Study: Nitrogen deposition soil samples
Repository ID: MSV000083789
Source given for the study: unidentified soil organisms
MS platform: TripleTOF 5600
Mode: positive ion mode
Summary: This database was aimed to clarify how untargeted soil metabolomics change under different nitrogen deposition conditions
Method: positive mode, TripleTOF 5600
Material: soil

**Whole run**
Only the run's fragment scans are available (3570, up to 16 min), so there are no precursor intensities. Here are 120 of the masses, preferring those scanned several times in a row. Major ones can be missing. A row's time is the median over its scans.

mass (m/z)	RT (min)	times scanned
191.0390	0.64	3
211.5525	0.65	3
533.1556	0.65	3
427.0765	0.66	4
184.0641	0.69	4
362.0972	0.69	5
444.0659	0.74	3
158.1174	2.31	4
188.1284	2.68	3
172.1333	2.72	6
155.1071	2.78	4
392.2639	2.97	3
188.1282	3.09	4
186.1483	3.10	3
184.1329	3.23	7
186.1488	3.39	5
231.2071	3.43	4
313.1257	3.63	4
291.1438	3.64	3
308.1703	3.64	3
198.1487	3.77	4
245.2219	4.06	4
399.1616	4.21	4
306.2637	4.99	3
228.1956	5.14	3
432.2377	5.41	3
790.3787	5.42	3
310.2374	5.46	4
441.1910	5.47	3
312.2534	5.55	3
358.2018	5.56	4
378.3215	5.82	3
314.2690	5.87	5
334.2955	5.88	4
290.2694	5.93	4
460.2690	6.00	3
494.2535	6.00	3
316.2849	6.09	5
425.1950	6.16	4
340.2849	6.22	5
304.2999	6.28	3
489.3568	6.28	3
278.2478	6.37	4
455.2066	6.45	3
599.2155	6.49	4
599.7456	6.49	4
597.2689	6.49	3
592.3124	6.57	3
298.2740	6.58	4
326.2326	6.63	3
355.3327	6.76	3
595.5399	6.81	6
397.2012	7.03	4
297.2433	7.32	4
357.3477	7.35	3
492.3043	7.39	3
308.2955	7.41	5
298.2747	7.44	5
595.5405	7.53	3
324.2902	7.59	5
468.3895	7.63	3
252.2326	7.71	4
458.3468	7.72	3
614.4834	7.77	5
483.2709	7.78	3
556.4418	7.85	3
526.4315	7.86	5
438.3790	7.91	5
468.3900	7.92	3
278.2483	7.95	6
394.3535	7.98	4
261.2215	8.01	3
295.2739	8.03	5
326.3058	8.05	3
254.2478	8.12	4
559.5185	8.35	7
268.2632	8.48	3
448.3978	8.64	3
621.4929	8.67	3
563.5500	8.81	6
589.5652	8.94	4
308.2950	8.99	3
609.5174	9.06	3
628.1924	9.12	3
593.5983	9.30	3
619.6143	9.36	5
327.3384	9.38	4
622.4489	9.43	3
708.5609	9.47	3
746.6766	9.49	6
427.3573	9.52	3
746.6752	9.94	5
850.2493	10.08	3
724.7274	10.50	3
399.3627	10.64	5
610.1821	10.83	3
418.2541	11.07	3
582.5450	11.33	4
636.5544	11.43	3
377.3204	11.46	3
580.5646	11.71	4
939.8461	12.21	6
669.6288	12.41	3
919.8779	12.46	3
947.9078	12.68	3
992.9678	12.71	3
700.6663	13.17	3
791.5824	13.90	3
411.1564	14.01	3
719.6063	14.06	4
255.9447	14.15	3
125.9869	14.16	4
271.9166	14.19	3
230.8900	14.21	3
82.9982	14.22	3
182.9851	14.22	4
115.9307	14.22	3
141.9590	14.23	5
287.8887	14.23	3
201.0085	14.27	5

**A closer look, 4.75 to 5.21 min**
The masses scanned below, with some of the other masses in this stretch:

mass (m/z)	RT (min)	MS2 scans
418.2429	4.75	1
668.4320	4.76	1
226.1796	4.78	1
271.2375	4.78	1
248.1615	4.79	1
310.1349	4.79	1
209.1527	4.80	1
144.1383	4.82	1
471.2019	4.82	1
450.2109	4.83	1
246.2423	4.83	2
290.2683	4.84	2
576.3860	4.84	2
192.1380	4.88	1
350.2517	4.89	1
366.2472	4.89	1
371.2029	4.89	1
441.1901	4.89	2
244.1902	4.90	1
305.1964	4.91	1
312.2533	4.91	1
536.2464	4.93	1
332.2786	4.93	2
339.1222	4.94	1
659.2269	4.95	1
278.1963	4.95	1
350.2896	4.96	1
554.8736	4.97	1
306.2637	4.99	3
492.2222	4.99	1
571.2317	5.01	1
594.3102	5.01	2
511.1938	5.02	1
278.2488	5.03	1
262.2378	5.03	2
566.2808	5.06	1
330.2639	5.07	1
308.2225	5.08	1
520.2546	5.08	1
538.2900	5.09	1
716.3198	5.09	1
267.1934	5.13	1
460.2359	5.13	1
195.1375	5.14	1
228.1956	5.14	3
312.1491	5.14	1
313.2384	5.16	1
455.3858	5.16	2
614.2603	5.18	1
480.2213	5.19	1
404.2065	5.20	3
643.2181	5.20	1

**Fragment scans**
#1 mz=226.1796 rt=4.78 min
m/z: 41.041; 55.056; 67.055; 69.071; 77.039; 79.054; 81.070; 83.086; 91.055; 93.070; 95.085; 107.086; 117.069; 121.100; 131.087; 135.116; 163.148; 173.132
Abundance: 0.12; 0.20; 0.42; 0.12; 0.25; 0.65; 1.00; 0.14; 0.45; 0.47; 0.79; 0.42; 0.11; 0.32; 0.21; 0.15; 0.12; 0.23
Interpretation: Ion formula C13H24NO2+; adduct and structure open.
Peak formulas, by exact mass:
  m/z 173.132 C13H17+ loss of 2 H2O + NH3
  m/z 163.148 C12H19+ loss of CH5NO2
  m/z 135.116 C10H15+ loss of C3H9NO2
  m/z 131.087 C10H11+
  m/z 121.100 C9H13+ loss of C4H11NO2
  m/z 117.069 C9H9+
  m/z 107.086 C8H11+ loss of C5H13NO2
  m/z 95.085 C7H11+ loss of C6H13NO2
  m/z 93.070 C7H9+ loss of C6H15NO2
  m/z 91.055 C7H7+
  m/z 83.086 C6H11+ loss of C7H13NO2
  m/z 81.070 C6H9+ loss of C7H15NO2
  m/z 79.054 C6H7+ loss of C7H17NO2
  m/z 77.039 C6H5+
  m/z 69.071 C5H9+ loss of C8H15NO2
  m/z 67.055 C5H7+ loss of C8H17NO2

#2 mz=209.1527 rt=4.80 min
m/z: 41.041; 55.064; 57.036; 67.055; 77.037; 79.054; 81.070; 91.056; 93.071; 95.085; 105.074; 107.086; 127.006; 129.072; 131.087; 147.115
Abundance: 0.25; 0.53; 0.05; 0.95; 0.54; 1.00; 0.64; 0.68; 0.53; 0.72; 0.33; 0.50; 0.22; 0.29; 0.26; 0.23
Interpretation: Ion formula probably C13H21O2+. Another ion of the same compound would help confirm this.
Peak formulas, by exact mass:
  m/z 107.086 C8H11+ loss of C5H10O2
  m/z 95.085 C7H11+ loss of C6H10O2
  m/z 93.071 C7H9+ loss of C6H12O2
  m/z 81.070 C6H9+ loss of C7H12O2
  m/z 79.054 C6H7+ loss of C7H14O2
  m/z 67.055 C5H7+ loss of C8H14O2

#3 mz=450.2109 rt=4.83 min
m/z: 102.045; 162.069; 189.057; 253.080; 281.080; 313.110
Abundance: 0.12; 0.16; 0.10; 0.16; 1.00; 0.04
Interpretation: Unknown.

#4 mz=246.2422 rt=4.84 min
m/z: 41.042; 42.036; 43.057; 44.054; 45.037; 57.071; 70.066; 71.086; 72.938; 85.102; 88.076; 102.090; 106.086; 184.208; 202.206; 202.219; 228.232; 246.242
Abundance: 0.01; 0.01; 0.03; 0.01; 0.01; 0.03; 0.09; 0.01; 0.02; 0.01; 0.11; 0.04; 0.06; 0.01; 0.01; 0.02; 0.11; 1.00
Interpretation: Ion formula C14H32NO2+; adduct and structure open.
Peak formulas, by exact mass:
  m/z 246.242 precursor
  m/z 228.232 C14H30NO+ loss of H2O
  m/z 85.102 C6H13+ loss of C8H19NO2
  m/z 71.086 C5H11+ loss of C9H21NO2
  m/z 57.071 C4H9+ loss of C10H23NO2

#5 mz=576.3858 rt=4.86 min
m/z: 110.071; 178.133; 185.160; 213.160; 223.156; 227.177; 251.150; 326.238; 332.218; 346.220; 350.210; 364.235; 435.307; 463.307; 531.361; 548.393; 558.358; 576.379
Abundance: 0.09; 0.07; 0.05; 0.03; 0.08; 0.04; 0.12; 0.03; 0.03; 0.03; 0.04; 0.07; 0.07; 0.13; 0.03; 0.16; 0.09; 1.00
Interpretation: Precursor loses CO to 548.393, CH3NO to 531.361.

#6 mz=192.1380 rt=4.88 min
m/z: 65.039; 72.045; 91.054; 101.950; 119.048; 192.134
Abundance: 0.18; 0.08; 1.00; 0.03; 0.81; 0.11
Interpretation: Ion formula C12H18NO+; adduct and structure open. Class: Benzene and substituted derivatives.
Peak formulas, by exact mass:
  m/z 91.054 C7H7+ loss of C5H11NO
  m/z 72.045 C3H6NO+ loss of C9H12
  m/z 65.039 C5H5+ loss of C7H13NO

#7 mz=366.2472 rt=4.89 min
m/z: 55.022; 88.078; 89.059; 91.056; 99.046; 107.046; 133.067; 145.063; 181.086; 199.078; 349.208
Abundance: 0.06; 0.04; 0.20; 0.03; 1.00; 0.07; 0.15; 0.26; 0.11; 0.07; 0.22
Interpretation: [M+NH4]+ of C17H32O7; best candidate, uncertain: C=CC(=O)OCCOCCOCCOCCOCCOCCCC.
Chance of each structure for C17H32O7 [M+NH4]+:
  C=CC(=O)OCCOCCOCCOCCOCCOCCCC (0.59)
  none of these (0.41)
Peak formulas, by exact mass:
  m/z 181.086 C10H13O3+
  m/z 99.046 C5H7O2+
  m/z 89.059 C4H9O2+

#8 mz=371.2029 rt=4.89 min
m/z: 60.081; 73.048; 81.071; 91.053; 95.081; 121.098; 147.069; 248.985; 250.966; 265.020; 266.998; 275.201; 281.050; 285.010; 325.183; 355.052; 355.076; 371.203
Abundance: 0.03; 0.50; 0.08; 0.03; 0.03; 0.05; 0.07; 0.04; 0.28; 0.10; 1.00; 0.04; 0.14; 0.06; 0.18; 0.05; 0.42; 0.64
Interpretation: Comes out with scan 7, and the two masses fit one molecule, C17H32O7, as [M+NH4]+ there and [M+Na]+ here. Without that clue: Reads as siloxane background ion.

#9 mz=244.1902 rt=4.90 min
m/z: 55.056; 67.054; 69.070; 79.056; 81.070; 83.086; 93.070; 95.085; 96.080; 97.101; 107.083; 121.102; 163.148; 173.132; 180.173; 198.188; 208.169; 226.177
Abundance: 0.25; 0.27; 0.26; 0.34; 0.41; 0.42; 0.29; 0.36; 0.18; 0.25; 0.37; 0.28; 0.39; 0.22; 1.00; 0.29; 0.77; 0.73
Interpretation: Likely formula C13H25NO3 ([M+H]+, ion C13H26NO3+). Class: Fatty Acyls.
Chance of each structure for C13H25NO3 [M+H]+:
  13-amino-13-oxotridecanoic acid, NC(=O)CCCCCCCCCCCC(=O)O (in silico) (0.21)
  none of these (0.79)
Peak formulas, by exact mass:
  m/z 208.169 C13H22NO+ loss of 2 H2O
  m/z 173.132 C13H17+
  m/z 163.148 C12H19+
  m/z 121.102 C9H13+
  m/z 97.101 C7H13+ loss of C6H13NO3
  m/z 96.080 C6H10N+ loss of C7H16O3
  m/z 95.085 C7H11+ loss of C6H15NO3
  m/z 93.070 C7H9+
  m/z 83.086 C6H11+ loss of C7H15NO3
  m/z 81.070 C6H9+ loss of C7H17NO3
  m/z 69.070 C5H9+ loss of C8H17NO3
  m/z 67.054 C5H7+ loss of C8H19NO3

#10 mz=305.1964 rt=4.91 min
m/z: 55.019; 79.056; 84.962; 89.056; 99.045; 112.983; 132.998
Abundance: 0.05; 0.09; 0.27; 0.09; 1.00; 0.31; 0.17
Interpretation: Ion formula probably C15H29O6+. This scan alone may not settle the call.
Peak formulas, by exact mass:
  m/z 99.045 C5H7O2+
  m/z 79.056 C6H7+
  m/z 55.019 C3H3O+

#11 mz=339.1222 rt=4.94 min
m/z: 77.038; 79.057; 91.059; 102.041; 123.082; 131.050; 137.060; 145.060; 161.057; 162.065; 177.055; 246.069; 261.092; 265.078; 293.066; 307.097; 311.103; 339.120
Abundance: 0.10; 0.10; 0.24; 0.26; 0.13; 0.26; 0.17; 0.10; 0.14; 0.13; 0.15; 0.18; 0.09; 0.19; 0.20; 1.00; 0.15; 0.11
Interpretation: Ion formula probably C20H19O5+.
Peak formulas, by exact mass:
  m/z 339.120 precursor
  m/z 307.097 C19H15O4+ loss of CH4O
  m/z 261.092 C18H13O2+ loss of C2H6O3
  m/z 177.055 C10H9O3+ loss of C10H10O2
  m/z 137.060 C8H9O2+
  m/z 131.050 C9H7O+
  m/z 77.038 C6H5+

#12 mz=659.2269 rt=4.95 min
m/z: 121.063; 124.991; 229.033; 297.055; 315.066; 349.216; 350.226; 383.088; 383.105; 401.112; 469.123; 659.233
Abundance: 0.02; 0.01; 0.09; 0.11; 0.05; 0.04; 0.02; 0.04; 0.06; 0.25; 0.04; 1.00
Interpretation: Ion formula probably C28H44KO15+. Another ion of the same compound would help confirm this.
Peak formulas, by exact mass:
  m/z 659.233 precursor
  m/z 469.123 C17H25O15+ loss of C11H19K
  m/z 383.105 C10H23O15+
  m/z 229.033 C9H9O7+

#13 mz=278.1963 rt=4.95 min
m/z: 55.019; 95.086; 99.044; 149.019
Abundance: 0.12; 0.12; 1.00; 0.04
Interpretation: [M+NH4]+ of C13H24O5; a weak lead is 2-[2-(2-butoxyethoxy)ethoxy]ethyl prop-2-enoate, C=CC(=O)OCCOCCOCCOCCCC or something close to it. Class: Carboxylic acids and derivatives.
Chance of each structure for C13H24O5 [M+NH4]+:
  2-[2-(2-butoxyethoxy)ethoxy]ethyl prop-2-enoate, C=CC(=O)OCCOCCOCCOCCCC (0.45)
  none of these (0.55)
Peak formulas, by exact mass:
  m/z 99.044 C5H7O2+
  m/z 95.086 C7H11+
  m/z 55.019 C3H3O+

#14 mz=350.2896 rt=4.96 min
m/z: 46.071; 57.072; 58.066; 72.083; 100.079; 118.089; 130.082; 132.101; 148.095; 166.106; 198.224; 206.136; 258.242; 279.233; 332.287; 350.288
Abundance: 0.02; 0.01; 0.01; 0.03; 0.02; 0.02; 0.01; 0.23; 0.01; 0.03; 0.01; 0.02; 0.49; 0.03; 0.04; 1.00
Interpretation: Tentative formulas, best first: C18H40NO5+ 0.54. Under C18H40NO5+: fragments: 279.233 C18H31O2+, 258.242 C15H32NO2+, 166.106 C6H16NO4+.

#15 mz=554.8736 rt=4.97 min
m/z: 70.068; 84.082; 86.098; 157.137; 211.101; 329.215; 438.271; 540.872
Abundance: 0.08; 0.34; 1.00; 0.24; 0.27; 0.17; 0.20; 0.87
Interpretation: By mass alone: 86.098 C5H12N+, 84.082 C5H10N+. Often a marker: 86.098 (leucine or isoleucine immonium), 84.082 (lysine or pipecolate immonium); isomers are possible.

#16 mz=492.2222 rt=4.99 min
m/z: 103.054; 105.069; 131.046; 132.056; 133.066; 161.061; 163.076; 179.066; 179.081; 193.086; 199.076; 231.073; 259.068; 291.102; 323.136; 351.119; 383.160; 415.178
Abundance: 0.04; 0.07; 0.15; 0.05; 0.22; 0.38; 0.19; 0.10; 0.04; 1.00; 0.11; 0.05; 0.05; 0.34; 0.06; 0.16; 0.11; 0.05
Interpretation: Likely formula C25H30O9 ([M+NH4]+, ion C25H34NO9+). Class: Phenols.
Chance of each structure for C25H30O9 [M+NH4]+:
  COCC=Cc1ccc(OC(COC(C)=O)C(OC(C)=O)c2ccc(O)c(OC)c2)c(OC)c1 (in silico) (0.09)
  COc1cc(C(OC)C(COC(C)=O)Oc2ccc(C=CCOC(C)=O)cc2OC)ccc1O (in silico) (0.08)
  none of these (0.83)
Peak formulas, by exact mass:
  m/z 415.178 C23H27O7+ loss of C2H7NO2
  m/z 199.076 C13H11O2+
  m/z 193.086 C11H13O3+
  m/z 163.076 C10H11O2+
  m/z 161.061 C10H9O2+
  m/z 133.066 C9H9O+
  m/z 105.069 C8H9+
  m/z 103.054 C8H7+

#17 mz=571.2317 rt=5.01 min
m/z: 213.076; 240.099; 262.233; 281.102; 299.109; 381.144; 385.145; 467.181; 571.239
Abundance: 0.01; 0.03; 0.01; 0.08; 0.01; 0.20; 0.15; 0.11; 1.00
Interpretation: Ion formula probably C25H40NaO13+. This scan alone may not settle the call.

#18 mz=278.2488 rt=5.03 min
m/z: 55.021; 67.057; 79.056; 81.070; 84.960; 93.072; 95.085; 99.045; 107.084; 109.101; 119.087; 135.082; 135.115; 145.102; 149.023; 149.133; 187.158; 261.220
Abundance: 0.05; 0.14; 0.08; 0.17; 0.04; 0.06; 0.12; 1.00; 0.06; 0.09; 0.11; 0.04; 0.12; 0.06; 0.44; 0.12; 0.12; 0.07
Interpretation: Ion formula probably C18H32NO+. Another ion of the same compound would help confirm this. Much of the strong signal is not assigned to this ion.

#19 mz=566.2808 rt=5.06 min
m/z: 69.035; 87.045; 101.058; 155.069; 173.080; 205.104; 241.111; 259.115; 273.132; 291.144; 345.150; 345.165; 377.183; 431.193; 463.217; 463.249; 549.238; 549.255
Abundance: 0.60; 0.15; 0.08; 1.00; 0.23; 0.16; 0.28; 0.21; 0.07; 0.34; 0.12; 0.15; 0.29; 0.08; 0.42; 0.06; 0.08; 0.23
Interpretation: Ion formula C25H44NO13+; adduct and structure open.
Peak formulas, by exact mass:
  m/z 549.255 C25H41O13+ loss of NH3
  m/z 463.217 C21H35O11+ loss of C4H9NO2
  m/z 431.193 C20H31O10+ loss of C5H13NO3
  m/z 377.183 C17H29O9+ loss of C8H15NO4
  m/z 291.144 C13H23O7+
  m/z 273.132 C13H21O6+
  m/z 173.080 C8H13O4+
  m/z 155.069 C8H11O3+
  m/z 101.058 C5H9O2+
  m/z 87.045 C4H7O2+

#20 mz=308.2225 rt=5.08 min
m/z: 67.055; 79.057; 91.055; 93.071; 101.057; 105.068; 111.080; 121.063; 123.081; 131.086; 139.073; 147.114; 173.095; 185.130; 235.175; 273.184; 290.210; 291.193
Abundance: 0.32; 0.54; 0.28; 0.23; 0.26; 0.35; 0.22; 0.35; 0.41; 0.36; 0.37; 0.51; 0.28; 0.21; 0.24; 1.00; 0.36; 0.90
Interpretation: Ion formula C18H30NO3+; adduct and structure open.
Peak formulas, by exact mass:
  m/z 291.193 C18H27O3+ loss of NH3
  m/z 290.210 C18H28NO2+ loss of H2O
  m/z 273.184 C18H25O2+ loss of H2O + NH3
  m/z 131.086 C10H11+ loss of C8H19NO3
  m/z 123.081 C8H11O+ loss of C10H19NO2
  m/z 111.080 C7H11O+ loss of C11H19NO2
  m/z 93.071 C7H9+
  m/z 91.055 C7H7+
  m/z 67.055 C5H7+

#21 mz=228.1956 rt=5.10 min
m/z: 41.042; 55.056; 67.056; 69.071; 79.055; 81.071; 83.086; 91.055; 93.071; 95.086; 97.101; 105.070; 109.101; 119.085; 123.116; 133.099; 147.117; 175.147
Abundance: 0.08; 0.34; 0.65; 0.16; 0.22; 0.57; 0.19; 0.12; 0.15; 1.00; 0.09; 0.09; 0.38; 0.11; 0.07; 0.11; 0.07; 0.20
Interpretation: Ion formula C13H26NO2+; adduct and structure open.
Peak formulas, by exact mass:
  m/z 175.147 C13H19+ loss of 2 H2O + NH3
  m/z 147.117 C11H15+
  m/z 123.116 C9H15+ loss of C4H11NO2
  m/z 119.085 C9H11+
  m/z 109.101 C8H13+ loss of C5H13NO2
  m/z 105.070 C8H9+
  m/z 97.101 C7H13+ loss of C6H13NO2
  m/z 95.086 C7H11+ loss of C6H15NO2
  m/z 93.071 C7H9+
  m/z 91.055 C7H7+
  m/z 83.086 C6H11+ loss of C7H15NO2
  m/z 81.071 C6H9+ loss of C7H17NO2
  m/z 79.055 C6H7+
  m/z 69.071 C5H9+ loss of C8H17NO2
  m/z 67.056 C5H7+ loss of C8H19NO2

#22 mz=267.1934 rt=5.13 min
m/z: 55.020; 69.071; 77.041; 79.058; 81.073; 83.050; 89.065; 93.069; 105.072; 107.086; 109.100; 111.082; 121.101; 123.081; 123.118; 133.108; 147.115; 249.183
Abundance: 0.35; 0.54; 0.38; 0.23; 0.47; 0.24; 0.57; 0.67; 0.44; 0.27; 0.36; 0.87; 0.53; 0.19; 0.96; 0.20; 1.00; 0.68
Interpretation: Ion formula probably C16H27O3+. This scan alone may not settle the call.
Chance of each structure for C16H26O3 [M+H]+:
  FA 16:3+1O, CCC=CCC1C(=O)CCC1CCCCCC(=O)O (0.08)
  CC(O)C=CC=CCCC1CC1CCCCC(=O)O (0.04)
  none of these (0.88)
Peak formulas, by exact mass:
  m/z 249.183 C16H25O2+ loss of H2O
  m/z 123.118 C9H15+ loss of C7H12O3
  m/z 123.081 C8H11O+ loss of C8H16O2
  m/z 121.101 C9H13+ loss of C7H14O3
  m/z 111.082 C7H11O+ loss of C9H16O2
  m/z 107.086 C8H11+ loss of C8H16O3
  m/z 93.069 C7H9+ loss of C9H18O3
  m/z 83.050 C5H7O+ loss of C11H20O2
  m/z 69.071 C5H9+ loss of C11H18O3

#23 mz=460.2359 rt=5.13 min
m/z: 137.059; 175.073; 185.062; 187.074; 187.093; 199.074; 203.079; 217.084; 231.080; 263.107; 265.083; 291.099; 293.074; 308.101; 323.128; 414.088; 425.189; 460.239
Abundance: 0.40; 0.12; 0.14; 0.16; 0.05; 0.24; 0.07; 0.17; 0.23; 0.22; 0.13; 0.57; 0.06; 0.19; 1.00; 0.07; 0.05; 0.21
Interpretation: Ion formula C25H34NO7+; adduct and structure open. This scan alone may not settle the call. Much of the strong signal is not assigned to this ion.

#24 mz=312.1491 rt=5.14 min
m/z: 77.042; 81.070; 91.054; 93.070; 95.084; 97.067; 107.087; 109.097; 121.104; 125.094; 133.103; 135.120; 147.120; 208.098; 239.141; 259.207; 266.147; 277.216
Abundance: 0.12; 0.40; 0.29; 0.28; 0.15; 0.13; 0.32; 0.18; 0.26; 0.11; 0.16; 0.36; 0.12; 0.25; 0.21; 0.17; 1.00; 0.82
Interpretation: By mass alone: 107.087 C8H11+, 93.070 C7H9+, 91.054 C7H7+, 81.070 C6H9+. Often a marker: 91.054 (benzyl or tropylium); isomers are possible.

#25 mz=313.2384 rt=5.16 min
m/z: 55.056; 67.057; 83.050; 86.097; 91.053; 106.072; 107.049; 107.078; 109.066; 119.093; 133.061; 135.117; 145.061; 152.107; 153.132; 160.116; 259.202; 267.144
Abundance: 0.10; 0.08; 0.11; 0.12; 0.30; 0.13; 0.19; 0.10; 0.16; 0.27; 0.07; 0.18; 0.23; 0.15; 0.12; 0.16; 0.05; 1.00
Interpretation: By mass alone: 135.117 C10H15+, 109.066 C7H9O+, 86.097 C5H12N+.

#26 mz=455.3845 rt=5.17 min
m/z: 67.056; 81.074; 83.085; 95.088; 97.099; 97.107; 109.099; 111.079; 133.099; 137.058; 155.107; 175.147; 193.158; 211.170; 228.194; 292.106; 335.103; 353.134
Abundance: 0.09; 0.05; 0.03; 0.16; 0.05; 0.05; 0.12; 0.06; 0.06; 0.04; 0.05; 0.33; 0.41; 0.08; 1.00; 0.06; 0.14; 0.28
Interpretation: Possibly a dimer of the ion at 228.194. Tentative formulas, best first: C26H51N2O4+ 0.29.

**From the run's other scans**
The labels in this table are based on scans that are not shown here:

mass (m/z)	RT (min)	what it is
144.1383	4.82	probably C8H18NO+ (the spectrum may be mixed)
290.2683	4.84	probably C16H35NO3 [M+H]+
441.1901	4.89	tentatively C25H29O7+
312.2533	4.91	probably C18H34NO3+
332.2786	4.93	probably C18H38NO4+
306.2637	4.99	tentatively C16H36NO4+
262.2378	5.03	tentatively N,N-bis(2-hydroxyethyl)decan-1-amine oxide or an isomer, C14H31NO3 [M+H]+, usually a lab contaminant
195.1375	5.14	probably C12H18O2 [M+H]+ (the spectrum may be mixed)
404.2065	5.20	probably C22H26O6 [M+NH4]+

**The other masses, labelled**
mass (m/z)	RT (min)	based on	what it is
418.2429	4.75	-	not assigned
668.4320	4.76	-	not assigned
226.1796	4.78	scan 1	C13H24NO2+
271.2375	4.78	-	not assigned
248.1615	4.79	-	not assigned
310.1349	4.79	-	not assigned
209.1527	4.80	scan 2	tentatively C13H21O2+
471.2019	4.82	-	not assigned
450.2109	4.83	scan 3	not assigned
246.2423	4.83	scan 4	C14H32NO2+
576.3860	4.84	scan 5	not assigned
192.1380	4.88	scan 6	C12H18NO+
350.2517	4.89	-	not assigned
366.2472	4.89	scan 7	tentatively C=CC(=O)OCCOCCOCCOCCOCCOCCCC, C17H32O7 [M+NH4]+, usually a lab contaminant
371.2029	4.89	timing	probably [M+Na]+ of the molecule that gives 366.2472 (tentatively C=CC(=O)OCCOCCOCCOCCOCCOCCCC), usually a lab contaminant
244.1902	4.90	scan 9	probably C13H25NO3 [M+H]+
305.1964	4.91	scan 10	tentatively C15H29O6+
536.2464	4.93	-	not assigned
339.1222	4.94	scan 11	tentatively C20H19O5+
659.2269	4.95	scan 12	tentatively C28H44KO15+
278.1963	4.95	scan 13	tentatively 2-[2-(2-butoxyethoxy)ethoxy]ethyl prop-2-enoate or an isomer, C13H24O5 [M+NH4]+, usually a lab contaminant
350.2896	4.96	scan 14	not assigned
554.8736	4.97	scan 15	not assigned
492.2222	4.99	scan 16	probably C25H30O9 [M+NH4]+
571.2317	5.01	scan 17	tentatively C25H40NaO13+
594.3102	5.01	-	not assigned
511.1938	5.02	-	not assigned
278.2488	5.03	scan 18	tentatively C18H32NO+ (the spectrum may be mixed)
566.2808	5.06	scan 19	C25H44NO13+
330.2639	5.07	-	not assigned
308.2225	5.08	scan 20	C18H30NO3+
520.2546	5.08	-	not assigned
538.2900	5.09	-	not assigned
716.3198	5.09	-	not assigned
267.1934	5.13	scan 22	tentatively C16H27O3+
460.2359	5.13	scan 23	probably C25H34NO7+ (the spectrum may be mixed)
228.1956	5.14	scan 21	C13H26NO2+
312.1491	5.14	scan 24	not assigned
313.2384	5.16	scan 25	not assigned
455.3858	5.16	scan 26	not assigned
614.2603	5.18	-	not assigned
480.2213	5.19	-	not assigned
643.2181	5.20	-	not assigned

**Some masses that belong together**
- At 4.89 min, 2 masses probably come from one molecule, tentatively C=CC(=O)OCCOCCOCCOCCOCCOCCCC (C17H32O7), usually a lab contaminant: 366.2472 [M+NH4]+ and 371.2029 [M+Na]+.